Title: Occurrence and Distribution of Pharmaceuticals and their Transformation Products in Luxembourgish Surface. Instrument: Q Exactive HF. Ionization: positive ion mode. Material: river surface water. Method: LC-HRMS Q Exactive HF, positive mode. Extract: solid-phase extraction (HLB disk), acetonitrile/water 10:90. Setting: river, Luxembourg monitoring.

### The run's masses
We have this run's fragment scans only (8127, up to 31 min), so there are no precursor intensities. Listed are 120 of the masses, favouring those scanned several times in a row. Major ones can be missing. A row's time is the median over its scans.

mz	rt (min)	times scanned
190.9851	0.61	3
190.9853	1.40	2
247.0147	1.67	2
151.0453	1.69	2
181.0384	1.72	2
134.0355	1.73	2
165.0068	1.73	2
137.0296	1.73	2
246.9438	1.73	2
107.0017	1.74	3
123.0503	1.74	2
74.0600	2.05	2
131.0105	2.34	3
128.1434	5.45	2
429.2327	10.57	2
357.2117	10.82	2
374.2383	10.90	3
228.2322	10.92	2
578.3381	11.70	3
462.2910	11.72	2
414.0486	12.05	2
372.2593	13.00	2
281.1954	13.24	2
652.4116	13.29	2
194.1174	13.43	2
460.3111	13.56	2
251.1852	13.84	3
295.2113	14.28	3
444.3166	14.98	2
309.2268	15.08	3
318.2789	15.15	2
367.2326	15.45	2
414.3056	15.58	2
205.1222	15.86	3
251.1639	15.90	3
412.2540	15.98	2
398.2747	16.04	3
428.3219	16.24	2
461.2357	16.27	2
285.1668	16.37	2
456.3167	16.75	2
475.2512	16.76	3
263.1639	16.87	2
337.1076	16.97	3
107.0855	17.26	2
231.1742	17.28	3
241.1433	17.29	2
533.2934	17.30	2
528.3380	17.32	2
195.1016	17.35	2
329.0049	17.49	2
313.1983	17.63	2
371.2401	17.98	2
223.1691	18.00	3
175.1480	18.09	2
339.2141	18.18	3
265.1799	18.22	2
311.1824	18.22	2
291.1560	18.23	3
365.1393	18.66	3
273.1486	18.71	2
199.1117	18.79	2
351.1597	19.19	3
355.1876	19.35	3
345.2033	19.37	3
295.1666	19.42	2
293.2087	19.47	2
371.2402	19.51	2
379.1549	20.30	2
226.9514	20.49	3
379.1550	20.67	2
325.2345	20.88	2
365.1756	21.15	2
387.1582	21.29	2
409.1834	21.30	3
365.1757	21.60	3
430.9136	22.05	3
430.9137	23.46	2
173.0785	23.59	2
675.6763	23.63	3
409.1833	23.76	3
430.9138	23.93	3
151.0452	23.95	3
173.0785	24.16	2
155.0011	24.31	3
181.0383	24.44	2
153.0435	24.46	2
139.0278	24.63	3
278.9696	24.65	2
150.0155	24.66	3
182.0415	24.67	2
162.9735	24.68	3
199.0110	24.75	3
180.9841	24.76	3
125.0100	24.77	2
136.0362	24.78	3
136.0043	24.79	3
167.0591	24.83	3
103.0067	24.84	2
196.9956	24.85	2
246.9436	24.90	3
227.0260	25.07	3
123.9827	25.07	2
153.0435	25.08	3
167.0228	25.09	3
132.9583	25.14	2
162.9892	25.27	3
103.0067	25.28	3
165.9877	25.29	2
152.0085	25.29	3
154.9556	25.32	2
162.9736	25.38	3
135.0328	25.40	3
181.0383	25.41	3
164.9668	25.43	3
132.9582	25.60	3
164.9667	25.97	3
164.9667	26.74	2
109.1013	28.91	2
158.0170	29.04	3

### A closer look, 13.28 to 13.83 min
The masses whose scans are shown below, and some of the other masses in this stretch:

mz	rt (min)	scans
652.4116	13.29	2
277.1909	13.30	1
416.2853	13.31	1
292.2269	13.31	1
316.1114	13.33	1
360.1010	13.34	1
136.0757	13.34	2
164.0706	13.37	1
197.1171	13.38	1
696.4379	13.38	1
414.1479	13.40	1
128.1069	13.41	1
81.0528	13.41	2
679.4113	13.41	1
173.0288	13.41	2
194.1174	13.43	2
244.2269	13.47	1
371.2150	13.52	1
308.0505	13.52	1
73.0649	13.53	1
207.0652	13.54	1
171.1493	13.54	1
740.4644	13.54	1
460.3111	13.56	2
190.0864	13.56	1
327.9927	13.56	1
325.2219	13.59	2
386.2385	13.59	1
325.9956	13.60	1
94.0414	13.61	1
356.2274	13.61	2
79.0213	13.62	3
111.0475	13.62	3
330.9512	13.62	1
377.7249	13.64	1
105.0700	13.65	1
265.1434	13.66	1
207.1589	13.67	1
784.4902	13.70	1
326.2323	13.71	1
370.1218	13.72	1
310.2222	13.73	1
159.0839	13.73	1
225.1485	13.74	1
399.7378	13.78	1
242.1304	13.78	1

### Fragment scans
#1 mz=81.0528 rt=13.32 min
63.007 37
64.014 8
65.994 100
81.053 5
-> Best ion formula, uncertain: C5H6N+. What was isolated is the M+1 isotope of that ion.

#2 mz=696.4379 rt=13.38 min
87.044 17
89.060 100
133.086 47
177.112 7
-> [M+NH4]+ of C30H62O16, probably HO-PEG15-OH, OCCOCCOCCOCCOCCOCCOCCOCCOCCOCCOCCOCCOCCOCCOCCO. (p = 0.89). Likely class: Organooxygen compounds.
Chance of each structure for C30H62O16 [M+NH4]+:
HO-PEG15-OH, OCCOCCOCCOCCOCCOCCOCCOCCOCCOCCOCCOCCOCCOCCOCCO (0.89)
not listed (0.11)

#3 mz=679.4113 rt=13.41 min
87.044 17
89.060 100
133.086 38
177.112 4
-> Comes out with scan 2, and the two masses fit one molecule, C30H62O16, as [M+NH4]+ there and [M+H]+ here. [M+H]+ of C30H62O16, probably HO-PEG15-OH, OCCOCCOCCOCCOCCOCCOCCOCCOCCOCCOCCOCCOCCOCCOCCO. (p = 0.86). Likely class: Organooxygen compounds.
Chance of each structure for C30H62O16 [M+H]+:
HO-PEG15-OH, OCCOCCOCCOCCOCCOCCOCCOCCOCCOCCOCCOCCOCCOCCOCCO (0.86)
not listed (0.14)

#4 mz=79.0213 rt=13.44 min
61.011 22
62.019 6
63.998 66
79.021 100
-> Best structure, with high confidence: Dimethyl sulfoxide, C[S+](C)[O-] (C2H6OS, [M+H]+). (p = 0.90).
Chance of each structure for C2H6OS [M+H]+:
Dimethyl sulfoxide, C[S+](C)[O-] (0.90)
not listed (0.10)

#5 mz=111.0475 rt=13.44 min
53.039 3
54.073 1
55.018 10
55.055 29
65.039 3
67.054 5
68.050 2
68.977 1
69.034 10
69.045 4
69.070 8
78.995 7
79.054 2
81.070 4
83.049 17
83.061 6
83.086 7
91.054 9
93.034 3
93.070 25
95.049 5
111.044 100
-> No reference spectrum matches. No confident formula.

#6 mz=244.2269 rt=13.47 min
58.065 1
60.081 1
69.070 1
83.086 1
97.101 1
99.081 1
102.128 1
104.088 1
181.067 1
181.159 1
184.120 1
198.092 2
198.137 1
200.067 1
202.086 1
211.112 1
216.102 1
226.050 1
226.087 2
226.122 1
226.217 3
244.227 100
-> C14H30NO2+; most likely C14H29NO2 as [M+H]+. No structure assigned.

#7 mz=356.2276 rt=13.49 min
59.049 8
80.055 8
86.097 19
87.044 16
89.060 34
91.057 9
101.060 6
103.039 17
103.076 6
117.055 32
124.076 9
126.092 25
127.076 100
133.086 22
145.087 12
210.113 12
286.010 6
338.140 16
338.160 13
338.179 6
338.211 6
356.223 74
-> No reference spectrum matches. Formula candidates: C15H34NO8+, score 0.59. Low-mass fragments fit 133.086 C6H13O3+, 127.076 C7H11O2+, 126.092 C7H12NO+, 117.055 C5H9O3+, 89.060 C4H9O2+. Often a marker: 133.086 (polyethylene glycol unit), 89.060 (polyethylene glycol unit); isomers are possible.

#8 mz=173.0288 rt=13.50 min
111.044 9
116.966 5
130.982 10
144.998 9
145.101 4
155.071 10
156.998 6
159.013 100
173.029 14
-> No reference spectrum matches. No confident formula. Low-mass fragments fit 111.044 C6H7O2+.

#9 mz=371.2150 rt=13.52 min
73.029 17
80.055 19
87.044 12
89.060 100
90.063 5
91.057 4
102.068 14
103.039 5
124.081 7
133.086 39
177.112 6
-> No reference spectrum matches. No confident formula. Low-mass fragments fit 133.086 C6H13O3+, 103.039 C4H7O3+, 89.060 C4H9O2+, 87.044 C4H7O2+, 73.029 C3H5O2+. Often a marker: 133.086 (polyethylene glycol unit), 89.060 (polyethylene glycol unit); isomers are possible.

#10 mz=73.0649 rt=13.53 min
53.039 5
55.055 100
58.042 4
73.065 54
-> C4H9O+; most likely C4H8O as [M+H]+. No structure assigned. (p = 0.95). Likely class: Organooxygen compounds.
Chance of each structure for C4H8O [M+H]+:
Butanone, CCC(C)=O (0.47)
2-methylpropanal, CC(C)C=O (0.11)
not listed (0.42)

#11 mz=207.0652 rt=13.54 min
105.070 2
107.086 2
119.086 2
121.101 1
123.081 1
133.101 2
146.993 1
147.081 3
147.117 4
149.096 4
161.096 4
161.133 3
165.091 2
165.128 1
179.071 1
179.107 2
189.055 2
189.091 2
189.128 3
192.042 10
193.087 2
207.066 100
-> C11H11O4+; most likely C11H10O4 as [M+H]+. No structure assigned.

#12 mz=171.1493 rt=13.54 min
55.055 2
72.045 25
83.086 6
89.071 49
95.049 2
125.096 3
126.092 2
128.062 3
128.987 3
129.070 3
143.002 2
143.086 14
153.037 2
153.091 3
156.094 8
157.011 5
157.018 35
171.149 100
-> Tentatively 3-Cyclohexyl-1,1-dimethylurea, CN(C)C(=O)NC1CCCCC1 or a related isomer (C9H18N2O, [M+H]+). (p = 0.55).
Chance of each structure for C9H18N2O [M+H]+:
3-Cyclohexyl-1,1-dimethylurea, CN(C)C(=O)NC1CCCCC1 (0.28)
not listed (0.72)

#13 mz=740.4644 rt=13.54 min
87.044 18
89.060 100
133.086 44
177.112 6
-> [M+NH4]+ of C32H66O17, probably HO-PEG16-OH, OCCOCCOCCOCCOCCOCCOCCOCCOCCOCCOCCOCCOCCOCCOCCOCCO. (p = 0.84). Likely class: Organooxygen compounds.
Chance of each structure for C32H66O17 [M+NH4]+:
HO-PEG16-OH, OCCOCCOCCOCCOCCOCCOCCOCCOCCOCCOCCOCCOCCOCCOCCOCCO (0.84)
not listed (0.16)

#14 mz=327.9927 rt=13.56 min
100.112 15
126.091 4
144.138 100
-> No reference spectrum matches. No confident formula. Low-mass fragments fit 100.112 C6H14N+.

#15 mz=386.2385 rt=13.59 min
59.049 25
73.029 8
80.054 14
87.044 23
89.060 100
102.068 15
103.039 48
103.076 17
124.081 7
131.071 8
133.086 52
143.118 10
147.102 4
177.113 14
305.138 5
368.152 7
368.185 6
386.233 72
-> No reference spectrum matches. Formula candidates: C16H36NO9+, score 0.32. Low-mass fragments fit 133.086 C6H13O3+, 103.039 C4H7O3+, 89.060 C4H9O2+, 87.044 C4H7O2+, 59.049 C3H7O+. Often a marker: 133.086 (polyethylene glycol unit), 89.060 (polyethylene glycol unit); isomers are possible.

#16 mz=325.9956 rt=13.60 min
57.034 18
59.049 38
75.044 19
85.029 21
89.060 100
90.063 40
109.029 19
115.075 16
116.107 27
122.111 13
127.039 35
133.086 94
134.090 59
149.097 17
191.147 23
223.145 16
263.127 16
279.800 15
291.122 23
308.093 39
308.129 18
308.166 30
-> Best ion formula, uncertain: C8H15Cl3NO6+. (p = 0.89)

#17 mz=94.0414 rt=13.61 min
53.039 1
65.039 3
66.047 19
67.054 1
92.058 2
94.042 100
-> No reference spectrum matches. No confident formula. Precursor loses CO to 66.047. Low-mass fragments fit 65.039 C5H5+, 53.039 C4H5+.

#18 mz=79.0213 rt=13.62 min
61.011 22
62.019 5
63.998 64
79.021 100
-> Best structure, with high confidence: Dimethyl sulfoxide, C[S+](C)[O-] (C2H6OS, [M+H]+). (p = 0.90).
Chance of each structure for C2H6OS [M+H]+:
Dimethyl sulfoxide, C[S+](C)[O-] (0.90)
not listed (0.10)

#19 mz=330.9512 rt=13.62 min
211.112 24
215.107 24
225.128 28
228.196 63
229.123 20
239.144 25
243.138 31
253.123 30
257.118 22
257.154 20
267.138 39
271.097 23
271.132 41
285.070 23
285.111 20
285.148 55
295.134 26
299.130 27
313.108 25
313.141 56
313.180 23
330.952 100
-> Best ion formula, uncertain: C8H11Cl3NaO6+. Another ion of the same compound would help confirm this.

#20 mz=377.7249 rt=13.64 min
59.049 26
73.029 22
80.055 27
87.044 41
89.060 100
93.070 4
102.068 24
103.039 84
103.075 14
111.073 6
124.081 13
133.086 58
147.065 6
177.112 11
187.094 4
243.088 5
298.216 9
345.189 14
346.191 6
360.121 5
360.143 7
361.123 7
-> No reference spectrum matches. No confident formula. Low-mass fragments fit 133.086 C6H13O3+, 103.039 C4H7O3+, 89.060 C4H9O2+, 87.044 C4H7O2+, 59.049 C3H7O+. Often a marker: 133.086 (polyethylene glycol unit), 89.060 (polyethylene glycol unit); isomers are possible.

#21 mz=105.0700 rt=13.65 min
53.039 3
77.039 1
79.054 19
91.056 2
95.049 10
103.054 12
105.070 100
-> Ion formula C8H9+; adduct and structure open.

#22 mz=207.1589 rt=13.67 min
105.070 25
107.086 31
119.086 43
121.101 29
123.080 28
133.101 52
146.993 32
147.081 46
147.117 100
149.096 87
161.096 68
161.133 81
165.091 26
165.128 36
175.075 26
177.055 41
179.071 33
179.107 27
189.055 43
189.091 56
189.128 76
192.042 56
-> Best ion formula, uncertain: C10H23O4+. A better scan would help confirm this.

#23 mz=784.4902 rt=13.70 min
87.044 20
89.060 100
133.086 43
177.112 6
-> [M+NH4]+ of C34H70O18, probably HO-PEG17-OH, OCCOCCOCCOCCOCCOCCOCCOCCOCCOCCOCCOCCOCCOCCOCCOCCOCCO. (p = 0.87). Likely class: Organooxygen compounds.
Chance of each structure for C34H70O18 [M+NH4]+:
HO-PEG17-OH, OCCOCCOCCOCCOCCOCCOCCOCCOCCOCCOCCOCCOCCOCCOCCOCCOCCO (0.87)
not listed (0.13)

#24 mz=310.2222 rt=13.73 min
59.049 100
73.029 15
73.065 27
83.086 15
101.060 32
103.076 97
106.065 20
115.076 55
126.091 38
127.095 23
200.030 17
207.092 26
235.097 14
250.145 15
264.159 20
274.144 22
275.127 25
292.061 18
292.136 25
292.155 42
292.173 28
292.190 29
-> Best ion formula, uncertain: C14H32NO6+. (p = 0.61)

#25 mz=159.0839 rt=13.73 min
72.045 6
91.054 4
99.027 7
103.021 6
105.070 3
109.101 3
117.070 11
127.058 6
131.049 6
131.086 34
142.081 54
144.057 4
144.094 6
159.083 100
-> Best ion formula, uncertain: C8H15OS+. (p = 0.81).
Chance of each structure for C8H14OS [M+H]+:
1-oxido-4-propan-2-ylidenethian-1-ium, CC(C)=C1CC[S+]([O-])CC1 (0.10)
not listed (0.90)

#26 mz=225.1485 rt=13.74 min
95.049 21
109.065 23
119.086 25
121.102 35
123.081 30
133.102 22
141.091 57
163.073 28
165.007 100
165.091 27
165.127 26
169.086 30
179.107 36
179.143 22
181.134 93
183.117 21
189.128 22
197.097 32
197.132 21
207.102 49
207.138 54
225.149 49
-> C13H21O3+; most likely C13H20O3 as [M+H]+. No structure assigned. (p = 0.91)

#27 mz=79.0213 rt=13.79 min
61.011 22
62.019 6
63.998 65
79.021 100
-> Best structure, with high confidence: Dimethyl sulfoxide, C[S+](C)[O-] (C2H6OS, [M+H]+). (p = 0.90).
Chance of each structure for C2H6OS [M+H]+:
Dimethyl sulfoxide, C[S+](C)[O-] (0.90)
not listed (0.10)

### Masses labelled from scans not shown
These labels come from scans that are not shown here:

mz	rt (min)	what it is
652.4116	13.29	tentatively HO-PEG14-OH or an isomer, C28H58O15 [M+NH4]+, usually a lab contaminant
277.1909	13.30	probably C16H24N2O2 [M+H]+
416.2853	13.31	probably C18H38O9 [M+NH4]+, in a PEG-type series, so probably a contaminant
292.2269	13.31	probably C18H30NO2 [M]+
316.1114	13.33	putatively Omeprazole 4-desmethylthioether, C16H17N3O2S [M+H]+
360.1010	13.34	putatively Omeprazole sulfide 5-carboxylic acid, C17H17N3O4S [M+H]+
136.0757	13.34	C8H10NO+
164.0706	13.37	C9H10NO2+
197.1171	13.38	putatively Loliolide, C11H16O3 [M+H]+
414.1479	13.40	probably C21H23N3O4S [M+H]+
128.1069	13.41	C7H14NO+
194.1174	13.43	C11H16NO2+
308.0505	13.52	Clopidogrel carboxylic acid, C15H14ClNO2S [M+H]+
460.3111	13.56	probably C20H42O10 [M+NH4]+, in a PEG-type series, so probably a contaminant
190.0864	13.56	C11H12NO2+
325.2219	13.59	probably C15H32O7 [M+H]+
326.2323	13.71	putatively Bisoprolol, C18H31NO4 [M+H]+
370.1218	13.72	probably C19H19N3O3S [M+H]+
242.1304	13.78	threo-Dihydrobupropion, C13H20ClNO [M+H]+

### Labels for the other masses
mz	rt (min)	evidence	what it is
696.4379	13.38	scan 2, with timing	probably [M+NH4]+ of the molecule that gives 679.4113 (likely HO-PEG15-OH), usually a lab contaminant
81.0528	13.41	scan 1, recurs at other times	perhaps an isotope peak of C5H6N+ (perhaps background, or a peak's tail)
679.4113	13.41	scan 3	likely HO-PEG15-OH, C30H62O16 [M+H]+, usually a lab contaminant
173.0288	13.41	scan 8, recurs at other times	no label (perhaps background, or a peak's tail)
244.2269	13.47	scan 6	probably C14H29NO2 [M+H]+
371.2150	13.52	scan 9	no label
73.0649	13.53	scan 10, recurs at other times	probably C4H8O [M+H]+ (perhaps background, or a peak's tail)
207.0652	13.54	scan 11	probably C11H10O4 [M+H]+
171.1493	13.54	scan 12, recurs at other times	tentatively 3-Cyclohexyl-1,1-dimethylurea or an isomer, C9H18N2O [M+H]+ (perhaps background, or a peak's tail)
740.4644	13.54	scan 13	likely HO-PEG16-OH, C32H66O17 [M+NH4]+, usually a lab contaminant
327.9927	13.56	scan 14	no label
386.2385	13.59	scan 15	no label
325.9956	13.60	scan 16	tentatively C8H15Cl3NO6+
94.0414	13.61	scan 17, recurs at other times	no label (perhaps background, or a peak's tail)
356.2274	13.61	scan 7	no label
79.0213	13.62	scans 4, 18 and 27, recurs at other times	Dimethyl sulfoxide, C2H6OS [M+H]+, usually a lab contaminant (perhaps background, or a peak's tail)
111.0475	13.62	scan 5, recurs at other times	no label (perhaps background, or a peak's tail)
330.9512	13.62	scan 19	tentatively C8H11Cl3NaO6+
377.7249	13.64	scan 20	no label
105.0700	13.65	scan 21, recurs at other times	probably C8H9+ (perhaps background, or a peak's tail)
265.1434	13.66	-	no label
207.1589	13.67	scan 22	tentatively C10H23O4+, in a PEG-type series, so probably a contaminant
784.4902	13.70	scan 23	likely HO-PEG17-OH, C34H70O18 [M+NH4]+, usually a lab contaminant
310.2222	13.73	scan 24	tentatively C14H32NO6+
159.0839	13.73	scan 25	tentatively C8H15OS+
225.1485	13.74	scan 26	probably C13H20O3 [M+H]+
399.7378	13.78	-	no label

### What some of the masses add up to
- At 13.41 min, 2 masses probably come from one molecule, likely HO-PEG15-OH (C30H62O16), usually a lab contaminant: 679.4113 [M+H]+ and 696.4379 [M+NH4]+.